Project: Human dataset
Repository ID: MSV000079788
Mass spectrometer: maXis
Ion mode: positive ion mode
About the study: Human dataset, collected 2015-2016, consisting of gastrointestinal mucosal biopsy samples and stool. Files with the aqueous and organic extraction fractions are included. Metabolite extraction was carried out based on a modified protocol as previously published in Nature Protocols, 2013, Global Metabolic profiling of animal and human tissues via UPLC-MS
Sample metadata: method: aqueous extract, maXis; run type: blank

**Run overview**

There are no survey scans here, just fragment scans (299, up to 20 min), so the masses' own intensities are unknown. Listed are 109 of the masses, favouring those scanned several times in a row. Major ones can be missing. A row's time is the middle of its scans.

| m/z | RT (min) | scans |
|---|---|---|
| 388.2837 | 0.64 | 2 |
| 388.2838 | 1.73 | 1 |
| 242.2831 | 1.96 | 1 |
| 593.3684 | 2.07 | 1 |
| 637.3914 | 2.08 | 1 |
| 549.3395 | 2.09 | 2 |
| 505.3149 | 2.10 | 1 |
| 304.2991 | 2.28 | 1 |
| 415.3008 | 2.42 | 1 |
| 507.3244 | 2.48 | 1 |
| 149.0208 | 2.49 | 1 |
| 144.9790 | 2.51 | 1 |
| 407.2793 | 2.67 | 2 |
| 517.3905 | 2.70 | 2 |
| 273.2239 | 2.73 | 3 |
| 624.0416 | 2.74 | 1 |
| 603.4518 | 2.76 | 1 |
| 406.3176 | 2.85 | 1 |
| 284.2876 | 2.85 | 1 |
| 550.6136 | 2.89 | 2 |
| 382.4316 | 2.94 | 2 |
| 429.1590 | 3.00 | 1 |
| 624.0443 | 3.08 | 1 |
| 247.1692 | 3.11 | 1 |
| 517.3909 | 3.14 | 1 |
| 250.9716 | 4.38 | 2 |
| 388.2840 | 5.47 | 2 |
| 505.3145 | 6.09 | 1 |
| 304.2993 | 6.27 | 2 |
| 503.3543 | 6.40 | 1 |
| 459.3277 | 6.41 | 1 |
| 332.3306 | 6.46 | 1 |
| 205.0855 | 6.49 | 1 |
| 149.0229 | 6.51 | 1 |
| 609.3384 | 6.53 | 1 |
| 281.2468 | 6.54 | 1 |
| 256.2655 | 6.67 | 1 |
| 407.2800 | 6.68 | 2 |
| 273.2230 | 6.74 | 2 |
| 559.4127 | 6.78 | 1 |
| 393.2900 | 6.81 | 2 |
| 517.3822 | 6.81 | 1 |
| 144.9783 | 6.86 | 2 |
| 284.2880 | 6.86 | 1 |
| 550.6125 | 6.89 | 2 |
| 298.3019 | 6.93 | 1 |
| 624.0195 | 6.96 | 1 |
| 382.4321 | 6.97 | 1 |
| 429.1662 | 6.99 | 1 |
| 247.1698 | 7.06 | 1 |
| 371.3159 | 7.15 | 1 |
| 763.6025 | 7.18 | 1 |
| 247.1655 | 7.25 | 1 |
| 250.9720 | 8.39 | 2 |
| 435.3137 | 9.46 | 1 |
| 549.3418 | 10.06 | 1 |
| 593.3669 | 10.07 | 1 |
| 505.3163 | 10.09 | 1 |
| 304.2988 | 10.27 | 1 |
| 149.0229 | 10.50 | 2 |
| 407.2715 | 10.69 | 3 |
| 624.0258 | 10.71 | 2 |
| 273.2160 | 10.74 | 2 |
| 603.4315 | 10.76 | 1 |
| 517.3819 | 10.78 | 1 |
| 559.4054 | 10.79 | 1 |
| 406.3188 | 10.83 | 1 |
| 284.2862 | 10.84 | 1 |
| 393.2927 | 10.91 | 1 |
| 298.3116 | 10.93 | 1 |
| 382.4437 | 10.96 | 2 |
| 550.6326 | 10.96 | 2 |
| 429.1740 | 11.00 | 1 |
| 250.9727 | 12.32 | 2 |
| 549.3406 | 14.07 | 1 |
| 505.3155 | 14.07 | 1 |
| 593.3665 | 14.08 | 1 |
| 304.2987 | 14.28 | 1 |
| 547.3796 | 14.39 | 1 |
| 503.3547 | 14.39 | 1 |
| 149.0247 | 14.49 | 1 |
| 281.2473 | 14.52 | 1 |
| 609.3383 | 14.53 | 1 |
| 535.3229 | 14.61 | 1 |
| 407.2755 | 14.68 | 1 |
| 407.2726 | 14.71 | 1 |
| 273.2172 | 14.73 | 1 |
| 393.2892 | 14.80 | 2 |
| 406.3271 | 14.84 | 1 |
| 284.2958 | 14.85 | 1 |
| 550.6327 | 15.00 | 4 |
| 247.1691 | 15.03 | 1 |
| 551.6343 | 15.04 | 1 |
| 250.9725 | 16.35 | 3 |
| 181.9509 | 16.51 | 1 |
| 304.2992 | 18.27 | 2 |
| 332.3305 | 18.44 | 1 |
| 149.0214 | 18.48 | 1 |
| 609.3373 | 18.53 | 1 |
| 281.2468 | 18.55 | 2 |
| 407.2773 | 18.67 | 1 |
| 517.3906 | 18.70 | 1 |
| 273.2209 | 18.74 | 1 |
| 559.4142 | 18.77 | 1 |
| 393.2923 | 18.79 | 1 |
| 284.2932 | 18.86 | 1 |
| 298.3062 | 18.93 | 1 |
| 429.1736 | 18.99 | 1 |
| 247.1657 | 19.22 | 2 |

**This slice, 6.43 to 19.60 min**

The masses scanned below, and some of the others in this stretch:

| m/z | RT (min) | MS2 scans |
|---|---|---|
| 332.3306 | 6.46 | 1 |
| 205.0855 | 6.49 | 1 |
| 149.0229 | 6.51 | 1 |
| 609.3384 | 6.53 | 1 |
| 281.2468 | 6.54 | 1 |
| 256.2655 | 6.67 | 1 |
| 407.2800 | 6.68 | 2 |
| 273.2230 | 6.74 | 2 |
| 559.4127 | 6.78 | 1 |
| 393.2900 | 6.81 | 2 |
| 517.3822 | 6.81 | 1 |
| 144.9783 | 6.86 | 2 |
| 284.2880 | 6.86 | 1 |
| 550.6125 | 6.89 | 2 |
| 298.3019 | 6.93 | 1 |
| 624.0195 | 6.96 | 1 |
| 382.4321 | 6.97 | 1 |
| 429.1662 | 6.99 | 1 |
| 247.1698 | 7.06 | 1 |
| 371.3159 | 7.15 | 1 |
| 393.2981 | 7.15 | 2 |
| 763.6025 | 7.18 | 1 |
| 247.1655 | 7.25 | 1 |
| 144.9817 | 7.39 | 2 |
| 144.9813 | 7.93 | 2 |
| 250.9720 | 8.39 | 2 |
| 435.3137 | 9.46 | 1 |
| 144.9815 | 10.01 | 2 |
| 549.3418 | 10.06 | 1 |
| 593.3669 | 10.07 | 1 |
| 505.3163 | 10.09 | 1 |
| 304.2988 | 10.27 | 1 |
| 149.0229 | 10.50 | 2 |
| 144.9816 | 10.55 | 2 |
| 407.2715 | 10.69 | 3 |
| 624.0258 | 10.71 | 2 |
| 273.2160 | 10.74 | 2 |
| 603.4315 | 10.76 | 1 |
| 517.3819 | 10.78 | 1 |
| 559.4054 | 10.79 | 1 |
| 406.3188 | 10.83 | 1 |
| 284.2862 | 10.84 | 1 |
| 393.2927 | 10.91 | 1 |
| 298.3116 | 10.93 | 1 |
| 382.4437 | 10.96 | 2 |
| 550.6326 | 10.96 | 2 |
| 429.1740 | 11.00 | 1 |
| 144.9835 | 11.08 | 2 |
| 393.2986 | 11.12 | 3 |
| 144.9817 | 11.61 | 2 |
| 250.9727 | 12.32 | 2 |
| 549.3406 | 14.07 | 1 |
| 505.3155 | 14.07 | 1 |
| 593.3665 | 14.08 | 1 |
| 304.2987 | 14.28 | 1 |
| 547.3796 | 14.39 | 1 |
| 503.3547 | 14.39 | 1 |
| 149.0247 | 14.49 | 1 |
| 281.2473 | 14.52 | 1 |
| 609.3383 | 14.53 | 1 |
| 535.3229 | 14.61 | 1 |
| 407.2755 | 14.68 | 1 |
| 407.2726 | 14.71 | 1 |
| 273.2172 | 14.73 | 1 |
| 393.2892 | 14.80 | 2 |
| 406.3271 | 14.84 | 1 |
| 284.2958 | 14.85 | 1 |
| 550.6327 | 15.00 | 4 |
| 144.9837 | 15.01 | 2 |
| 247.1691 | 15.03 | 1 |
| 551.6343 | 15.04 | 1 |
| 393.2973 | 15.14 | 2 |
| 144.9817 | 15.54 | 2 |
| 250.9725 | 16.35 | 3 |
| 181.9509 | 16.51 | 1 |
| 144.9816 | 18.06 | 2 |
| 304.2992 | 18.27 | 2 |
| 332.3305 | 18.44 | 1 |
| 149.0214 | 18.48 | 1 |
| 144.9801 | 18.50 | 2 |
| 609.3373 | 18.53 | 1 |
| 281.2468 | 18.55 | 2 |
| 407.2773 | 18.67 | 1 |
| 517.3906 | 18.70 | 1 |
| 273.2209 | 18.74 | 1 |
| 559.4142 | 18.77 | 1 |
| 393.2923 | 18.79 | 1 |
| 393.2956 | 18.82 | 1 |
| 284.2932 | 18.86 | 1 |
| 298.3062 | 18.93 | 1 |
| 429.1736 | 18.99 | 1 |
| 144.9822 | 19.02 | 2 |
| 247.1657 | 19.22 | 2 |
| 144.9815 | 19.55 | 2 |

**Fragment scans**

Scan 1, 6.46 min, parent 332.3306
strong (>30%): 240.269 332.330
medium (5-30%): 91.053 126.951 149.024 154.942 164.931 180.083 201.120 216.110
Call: [M]+ of C23H42N; a weak lead is Benzyl-dimethyl-tetradecylammonium, CCCCCCCCCCCCCC[N+](C)(C)Cc1ccccc1 or something close to it. Some main peaks are unassigned, so the spectrum may be mixed.

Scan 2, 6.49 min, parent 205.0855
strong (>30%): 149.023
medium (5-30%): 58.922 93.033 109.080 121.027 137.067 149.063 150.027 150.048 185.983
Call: Ion C12H13O3+, likely [M+H]+ of C12H12O3; structure open. (p = 0.75).
Fragment ions:
149.023 = C8H5O3+
121.027 = C7H5O2+
93.033 = C6H5O+

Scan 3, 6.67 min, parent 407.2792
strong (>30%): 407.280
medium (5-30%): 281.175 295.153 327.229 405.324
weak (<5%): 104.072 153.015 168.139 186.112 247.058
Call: No annotation.

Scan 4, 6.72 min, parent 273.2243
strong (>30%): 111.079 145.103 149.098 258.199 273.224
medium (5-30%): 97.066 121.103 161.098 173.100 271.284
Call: Tentative formulas, best first: C16H33OS+, score 0.25.

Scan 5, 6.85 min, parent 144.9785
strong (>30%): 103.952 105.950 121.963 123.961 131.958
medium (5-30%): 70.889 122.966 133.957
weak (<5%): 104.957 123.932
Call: Reads as inorganic or metal-containing ion. (p = 0.80)

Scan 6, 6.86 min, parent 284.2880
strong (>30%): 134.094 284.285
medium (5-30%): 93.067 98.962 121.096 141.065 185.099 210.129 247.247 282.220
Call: Unassigned.

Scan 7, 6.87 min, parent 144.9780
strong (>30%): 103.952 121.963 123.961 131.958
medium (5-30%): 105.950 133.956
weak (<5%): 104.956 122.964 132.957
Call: Reads as inorganic or metal-containing ion. (p = 0.80)

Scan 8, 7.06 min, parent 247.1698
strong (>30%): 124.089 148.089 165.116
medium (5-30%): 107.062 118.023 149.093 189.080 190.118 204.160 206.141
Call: Ion formula probably C16H23O2+.

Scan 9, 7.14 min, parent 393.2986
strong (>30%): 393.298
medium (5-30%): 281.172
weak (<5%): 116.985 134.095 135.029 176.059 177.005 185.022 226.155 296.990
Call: Ion formula probably C22H42NaO4+. Another ion of the same compound would help confirm this.

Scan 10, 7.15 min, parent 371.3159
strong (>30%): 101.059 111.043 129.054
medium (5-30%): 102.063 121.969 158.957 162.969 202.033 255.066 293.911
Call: Ion formula probably C22H43O4+. (p = 0.84).
Fragment ions:
129.054 = C6H9O3+
111.043 = C6H7O2+
101.059 = C5H9O2+

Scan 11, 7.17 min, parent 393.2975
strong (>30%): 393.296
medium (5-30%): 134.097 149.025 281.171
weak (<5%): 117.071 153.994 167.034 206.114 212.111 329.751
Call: Ion formula probably C22H42NaO4+. Another ion of the same compound would help confirm this.

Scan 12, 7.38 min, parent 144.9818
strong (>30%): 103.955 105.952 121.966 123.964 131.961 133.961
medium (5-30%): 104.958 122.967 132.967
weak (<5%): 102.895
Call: Reads as inorganic or metal-containing ion. (p = 0.80)

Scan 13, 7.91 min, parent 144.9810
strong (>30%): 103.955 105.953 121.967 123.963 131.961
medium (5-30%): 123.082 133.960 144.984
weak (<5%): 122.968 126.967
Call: Reads as inorganic or metal-containing ion. (p = 0.80)

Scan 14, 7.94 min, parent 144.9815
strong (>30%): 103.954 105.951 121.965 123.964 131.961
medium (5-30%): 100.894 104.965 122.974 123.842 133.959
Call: Reads as inorganic or metal-containing ion. (p = 0.80)

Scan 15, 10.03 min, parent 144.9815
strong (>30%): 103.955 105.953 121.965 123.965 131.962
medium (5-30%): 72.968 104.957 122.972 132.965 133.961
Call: Reads as inorganic or metal-containing ion. (p = 0.80)

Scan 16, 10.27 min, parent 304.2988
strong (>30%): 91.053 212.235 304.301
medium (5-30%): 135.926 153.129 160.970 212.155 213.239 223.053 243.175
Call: Ion formula C21H38N+; adduct and structure open. (p = 1.00). Likely class: Benzene and substituted derivatives.
Fragment ions:
304.301 = C21H38N+ (precursor)
212.235 = C14H30N+
91.053 = C7H7+

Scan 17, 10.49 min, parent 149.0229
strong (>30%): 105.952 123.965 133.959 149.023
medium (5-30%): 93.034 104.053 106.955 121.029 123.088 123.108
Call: Reads as inorganic or metal-containing ion. (p = 0.80)

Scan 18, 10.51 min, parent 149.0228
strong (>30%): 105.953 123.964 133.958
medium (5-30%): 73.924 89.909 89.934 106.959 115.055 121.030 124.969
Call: Reads as inorganic or metal-containing ion. (p = 0.80)

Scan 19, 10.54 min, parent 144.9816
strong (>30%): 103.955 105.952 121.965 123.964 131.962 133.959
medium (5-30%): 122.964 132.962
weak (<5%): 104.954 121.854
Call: Reads as inorganic or metal-containing ion. (p = 0.80)

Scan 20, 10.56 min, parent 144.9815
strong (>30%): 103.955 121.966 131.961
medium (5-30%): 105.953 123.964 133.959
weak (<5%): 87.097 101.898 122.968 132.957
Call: Reads as inorganic or metal-containing ion. (p = 0.80)

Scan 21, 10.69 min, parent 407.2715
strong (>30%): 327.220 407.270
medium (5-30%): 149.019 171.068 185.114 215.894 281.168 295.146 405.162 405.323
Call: Tentative formulas, best first: C23H39N2O2S+, score 0.08.

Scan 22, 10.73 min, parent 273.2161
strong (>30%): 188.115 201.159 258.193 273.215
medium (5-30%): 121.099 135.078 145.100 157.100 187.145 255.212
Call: Tentative formulas, best first: C14H29N2O3+, score 0.18.

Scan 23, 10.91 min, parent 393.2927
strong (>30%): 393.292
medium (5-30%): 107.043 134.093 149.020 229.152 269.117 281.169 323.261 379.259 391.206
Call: Not annotated.

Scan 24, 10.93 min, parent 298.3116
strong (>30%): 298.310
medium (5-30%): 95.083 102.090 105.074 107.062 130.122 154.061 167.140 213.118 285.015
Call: Ion formula probably C19H40NO+. The call may need more than this one scan.

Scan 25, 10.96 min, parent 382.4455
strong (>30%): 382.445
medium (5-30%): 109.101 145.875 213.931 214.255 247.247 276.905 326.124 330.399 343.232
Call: Unassigned.

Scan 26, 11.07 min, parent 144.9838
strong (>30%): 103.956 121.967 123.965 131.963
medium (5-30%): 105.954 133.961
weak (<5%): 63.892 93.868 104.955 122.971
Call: Reads as inorganic or metal-containing ion. (p = 0.80)

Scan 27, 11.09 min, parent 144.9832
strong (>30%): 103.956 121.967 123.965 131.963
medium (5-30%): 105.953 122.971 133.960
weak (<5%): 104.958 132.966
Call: Reads as inorganic or metal-containing ion. (p = 0.80)

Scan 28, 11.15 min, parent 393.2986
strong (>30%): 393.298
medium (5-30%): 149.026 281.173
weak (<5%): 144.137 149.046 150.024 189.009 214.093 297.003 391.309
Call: Not annotated.

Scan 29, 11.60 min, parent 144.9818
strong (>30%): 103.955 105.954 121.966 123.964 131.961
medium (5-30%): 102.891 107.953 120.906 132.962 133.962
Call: Reads as inorganic or metal-containing ion. (p = 0.80)

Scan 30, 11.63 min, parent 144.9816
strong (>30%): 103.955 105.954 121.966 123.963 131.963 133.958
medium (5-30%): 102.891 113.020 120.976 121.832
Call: Reads as inorganic or metal-containing ion. (p = 0.80)

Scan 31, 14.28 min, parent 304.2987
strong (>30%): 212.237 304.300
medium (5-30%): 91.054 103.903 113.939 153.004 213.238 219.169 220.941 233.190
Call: Ion formula C21H38N+; adduct and structure open. (p = 1.00). Likely class: Benzene and substituted derivatives.
Fragment ions:
304.300 = C21H38N+ (precursor)
212.237 = C14H30N+
91.054 = C7H7+

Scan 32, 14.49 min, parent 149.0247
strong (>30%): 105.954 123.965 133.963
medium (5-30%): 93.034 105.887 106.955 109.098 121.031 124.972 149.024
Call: Reads as inorganic or metal-containing ion. (p = 0.80)

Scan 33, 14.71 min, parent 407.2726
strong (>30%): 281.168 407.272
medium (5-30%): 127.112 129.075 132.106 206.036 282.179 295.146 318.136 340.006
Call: Not annotated.

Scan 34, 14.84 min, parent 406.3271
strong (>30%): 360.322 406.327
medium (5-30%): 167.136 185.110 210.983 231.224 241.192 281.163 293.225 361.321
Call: Tentative formulas, best first: C25H44NO3+, score 0.19. Losses from the precursor: CH2O2 to 360.322.

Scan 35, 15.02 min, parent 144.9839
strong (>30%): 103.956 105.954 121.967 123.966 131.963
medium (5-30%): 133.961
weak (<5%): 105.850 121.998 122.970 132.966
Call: Reads as inorganic or metal-containing ion. (p = 0.80)

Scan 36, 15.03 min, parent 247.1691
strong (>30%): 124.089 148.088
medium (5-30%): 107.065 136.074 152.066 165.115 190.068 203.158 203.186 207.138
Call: Ion formula probably C16H23O2+. (p = 0.88).
Fragment ions:
207.138 = C13H19O2+

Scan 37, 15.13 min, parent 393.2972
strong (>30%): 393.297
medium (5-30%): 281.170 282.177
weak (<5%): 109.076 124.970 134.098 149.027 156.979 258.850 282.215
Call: [M+Na]+ of C22H42O4; a weak lead is Di(2-ethylhexyl) adipate, CCCCC(CC)COC(=O)CCCCC(=O)OCC(CC)CCCC or something close to it.

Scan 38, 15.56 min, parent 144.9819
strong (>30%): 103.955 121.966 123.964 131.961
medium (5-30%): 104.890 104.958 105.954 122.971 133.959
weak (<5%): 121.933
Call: Reads as inorganic or metal-containing ion. (p = 0.80)

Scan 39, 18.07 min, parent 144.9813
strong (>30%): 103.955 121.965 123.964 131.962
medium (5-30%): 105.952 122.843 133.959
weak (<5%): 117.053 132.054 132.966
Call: Reads as inorganic or metal-containing ion. (p = 0.80)

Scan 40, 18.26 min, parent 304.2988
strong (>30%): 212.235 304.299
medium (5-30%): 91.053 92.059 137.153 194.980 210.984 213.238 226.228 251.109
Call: Ion formula C21H38N+; adduct and structure open. (p = 0.99). Likely class: Benzene and substituted derivatives.
Fragment ions:
304.299 = C21H38N+ (precursor)
212.235 = C14H30N+
91.053 = C7H7+

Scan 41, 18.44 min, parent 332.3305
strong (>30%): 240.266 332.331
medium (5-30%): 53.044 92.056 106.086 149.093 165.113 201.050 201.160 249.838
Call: [M]+ of C23H42N; a weak lead is Benzyl-dimethyl-tetradecylammonium, CCCCCCCCCCCCCC[N+](C)(C)Cc1ccccc1 or something close to it. (p = 0.58). Likely class: Benzene and substituted derivatives.
Fragment ions:
332.331 = C23H42N+ (precursor)
240.266 = C16H34N+

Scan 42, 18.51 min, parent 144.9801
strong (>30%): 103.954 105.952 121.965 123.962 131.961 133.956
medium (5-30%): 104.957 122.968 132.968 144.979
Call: Reads as inorganic or metal-containing ion. (p = 0.80)

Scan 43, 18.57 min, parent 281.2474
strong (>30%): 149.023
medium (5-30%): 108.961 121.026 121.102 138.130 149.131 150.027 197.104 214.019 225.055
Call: Ion formula probably C18H33O2+. Some main peaks are unassigned, so the spectrum may be mixed.

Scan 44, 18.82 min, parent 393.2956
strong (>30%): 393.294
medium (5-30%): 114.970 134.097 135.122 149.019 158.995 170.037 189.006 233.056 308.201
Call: Ion formula probably C22H42NaO4+. The call may need more than this one scan.

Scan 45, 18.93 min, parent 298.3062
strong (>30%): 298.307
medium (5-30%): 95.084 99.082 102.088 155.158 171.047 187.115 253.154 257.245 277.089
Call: Not annotated.

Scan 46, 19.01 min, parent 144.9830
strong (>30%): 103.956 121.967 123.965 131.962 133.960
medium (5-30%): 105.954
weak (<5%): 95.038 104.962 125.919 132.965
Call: Reads as inorganic or metal-containing ion. (p = 0.80)

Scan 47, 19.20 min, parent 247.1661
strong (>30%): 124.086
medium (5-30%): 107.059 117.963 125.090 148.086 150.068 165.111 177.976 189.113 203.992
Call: Possibly a dimer of the ion at 124.086.

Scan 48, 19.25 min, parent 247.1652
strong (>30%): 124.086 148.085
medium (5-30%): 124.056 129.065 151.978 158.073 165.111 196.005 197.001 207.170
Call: Ion formula probably C12H19N6+. (p = 0.59).
Fragment ions:
148.085 = C8H10N3+
124.086 = C6H10N3+

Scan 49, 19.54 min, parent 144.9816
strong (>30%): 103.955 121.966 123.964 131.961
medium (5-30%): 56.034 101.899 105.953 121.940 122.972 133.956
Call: Reads as inorganic or metal-containing ion. (p = 0.80)

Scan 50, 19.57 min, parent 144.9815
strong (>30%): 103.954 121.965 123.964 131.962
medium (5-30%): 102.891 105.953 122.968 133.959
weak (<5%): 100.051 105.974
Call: Reads as inorganic or metal-containing ion. (p = 0.80)

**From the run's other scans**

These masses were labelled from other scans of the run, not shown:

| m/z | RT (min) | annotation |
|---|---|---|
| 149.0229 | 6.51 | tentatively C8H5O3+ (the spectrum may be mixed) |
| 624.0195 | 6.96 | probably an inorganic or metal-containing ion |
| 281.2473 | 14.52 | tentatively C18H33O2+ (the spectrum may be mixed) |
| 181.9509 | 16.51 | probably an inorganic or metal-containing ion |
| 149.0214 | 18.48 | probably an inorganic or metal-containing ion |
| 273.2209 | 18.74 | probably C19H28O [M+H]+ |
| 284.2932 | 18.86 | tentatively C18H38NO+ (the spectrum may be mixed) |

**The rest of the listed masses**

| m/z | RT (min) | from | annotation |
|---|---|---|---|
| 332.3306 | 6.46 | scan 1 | tentatively Benzyl-dimethyl-tetradecylammonium or an isomer, C23H42N [M]+ (the spectrum may be mixed), usually a lab contaminant |
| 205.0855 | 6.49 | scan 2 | probably C12H12O3 [M+H]+ |
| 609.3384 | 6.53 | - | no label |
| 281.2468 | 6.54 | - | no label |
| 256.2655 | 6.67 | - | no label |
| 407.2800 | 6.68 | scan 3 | no label |
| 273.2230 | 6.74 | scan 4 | no label |
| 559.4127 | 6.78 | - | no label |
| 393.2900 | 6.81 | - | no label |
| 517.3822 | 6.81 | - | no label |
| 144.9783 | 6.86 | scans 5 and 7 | probably an inorganic or metal-containing ion |
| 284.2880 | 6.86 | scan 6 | no label |
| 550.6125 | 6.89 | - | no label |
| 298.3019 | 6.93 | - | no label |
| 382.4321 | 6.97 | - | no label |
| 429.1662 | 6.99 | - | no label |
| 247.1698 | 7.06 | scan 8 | tentatively C16H23O2+ |
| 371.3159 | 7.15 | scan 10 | tentatively C22H43O4+ |
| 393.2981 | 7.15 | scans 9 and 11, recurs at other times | tentatively C22H42NaO4+ (perhaps background, or a peak's tail) |
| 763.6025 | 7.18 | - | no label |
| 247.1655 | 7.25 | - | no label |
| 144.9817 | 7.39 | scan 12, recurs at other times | probably an inorganic or metal-containing ion (perhaps background, or a peak's tail) |
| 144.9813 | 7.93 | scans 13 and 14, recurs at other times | probably an inorganic or metal-containing ion (perhaps background, or a peak's tail) |
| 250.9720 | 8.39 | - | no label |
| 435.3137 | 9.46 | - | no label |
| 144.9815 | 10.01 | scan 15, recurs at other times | probably an inorganic or metal-containing ion (perhaps background, or a peak's tail) |
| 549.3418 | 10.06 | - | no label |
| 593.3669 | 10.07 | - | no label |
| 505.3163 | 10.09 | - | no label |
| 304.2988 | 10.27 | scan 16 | C21H38N+ |
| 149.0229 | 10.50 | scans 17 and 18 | probably an inorganic or metal-containing ion |
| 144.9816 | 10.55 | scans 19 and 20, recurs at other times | probably an inorganic or metal-containing ion (perhaps background, or a peak's tail) |
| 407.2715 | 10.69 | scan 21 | no label |
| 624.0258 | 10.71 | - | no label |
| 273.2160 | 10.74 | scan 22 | no label |
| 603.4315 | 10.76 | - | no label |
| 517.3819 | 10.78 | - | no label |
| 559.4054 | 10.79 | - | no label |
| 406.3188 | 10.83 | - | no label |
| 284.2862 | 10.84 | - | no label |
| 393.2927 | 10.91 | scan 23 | no label |
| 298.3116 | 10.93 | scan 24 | tentatively C19H40NO+ |
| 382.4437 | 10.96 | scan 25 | no label |
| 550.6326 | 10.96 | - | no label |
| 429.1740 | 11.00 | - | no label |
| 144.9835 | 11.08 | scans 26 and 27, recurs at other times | probably an inorganic or metal-containing ion (perhaps background, or a peak's tail) |
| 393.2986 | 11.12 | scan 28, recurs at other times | no label (perhaps background, or a peak's tail) |
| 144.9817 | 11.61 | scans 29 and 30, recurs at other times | probably an inorganic or metal-containing ion (perhaps background, or a peak's tail) |
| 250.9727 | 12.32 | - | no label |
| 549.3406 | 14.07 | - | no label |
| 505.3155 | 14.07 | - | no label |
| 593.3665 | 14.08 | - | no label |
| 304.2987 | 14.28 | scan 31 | C21H38N+ |
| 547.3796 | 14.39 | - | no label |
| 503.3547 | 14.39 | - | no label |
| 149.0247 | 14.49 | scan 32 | probably an inorganic or metal-containing ion |
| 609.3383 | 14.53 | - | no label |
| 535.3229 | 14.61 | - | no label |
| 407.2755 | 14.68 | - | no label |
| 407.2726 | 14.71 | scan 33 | no label |
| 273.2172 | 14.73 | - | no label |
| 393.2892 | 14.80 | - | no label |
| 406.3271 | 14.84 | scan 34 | no label |
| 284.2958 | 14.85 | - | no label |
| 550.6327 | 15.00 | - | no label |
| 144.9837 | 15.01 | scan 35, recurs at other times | probably an inorganic or metal-containing ion (perhaps background, or a peak's tail) |
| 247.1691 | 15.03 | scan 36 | tentatively C16H23O2+ |
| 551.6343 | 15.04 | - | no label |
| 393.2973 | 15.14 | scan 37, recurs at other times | tentatively Di(2-ethylhexyl) adipate or an isomer, C22H42O4 [M+Na]+, usually a lab contaminant (perhaps background, or a peak's tail) |
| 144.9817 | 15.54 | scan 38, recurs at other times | probably an inorganic or metal-containing ion (perhaps background, or a peak's tail) |
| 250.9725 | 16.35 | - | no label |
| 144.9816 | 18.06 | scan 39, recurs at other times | probably an inorganic or metal-containing ion (perhaps background, or a peak's tail) |
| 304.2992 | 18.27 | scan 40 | C21H38N+ |
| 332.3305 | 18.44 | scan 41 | tentatively Benzyl-dimethyl-tetradecylammonium or an isomer, C23H42N [M]+, usually a lab contaminant |
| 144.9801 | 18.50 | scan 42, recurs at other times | probably an inorganic or metal-containing ion (perhaps background, or a peak's tail) |
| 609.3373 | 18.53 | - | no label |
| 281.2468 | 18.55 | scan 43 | tentatively C18H33O2+ (the spectrum may be mixed) |
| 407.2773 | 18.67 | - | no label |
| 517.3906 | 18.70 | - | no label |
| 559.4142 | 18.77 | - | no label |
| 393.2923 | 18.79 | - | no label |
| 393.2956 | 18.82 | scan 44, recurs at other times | tentatively C22H42NaO4+ (perhaps background, or a peak's tail) |
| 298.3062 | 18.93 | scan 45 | no label |
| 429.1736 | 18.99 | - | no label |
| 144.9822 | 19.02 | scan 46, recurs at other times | probably an inorganic or metal-containing ion (perhaps background, or a peak's tail) |
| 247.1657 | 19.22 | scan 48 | tentatively C12H19N6+ |
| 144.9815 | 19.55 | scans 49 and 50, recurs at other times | probably an inorganic or metal-containing ion (perhaps background, or a peak's tail) |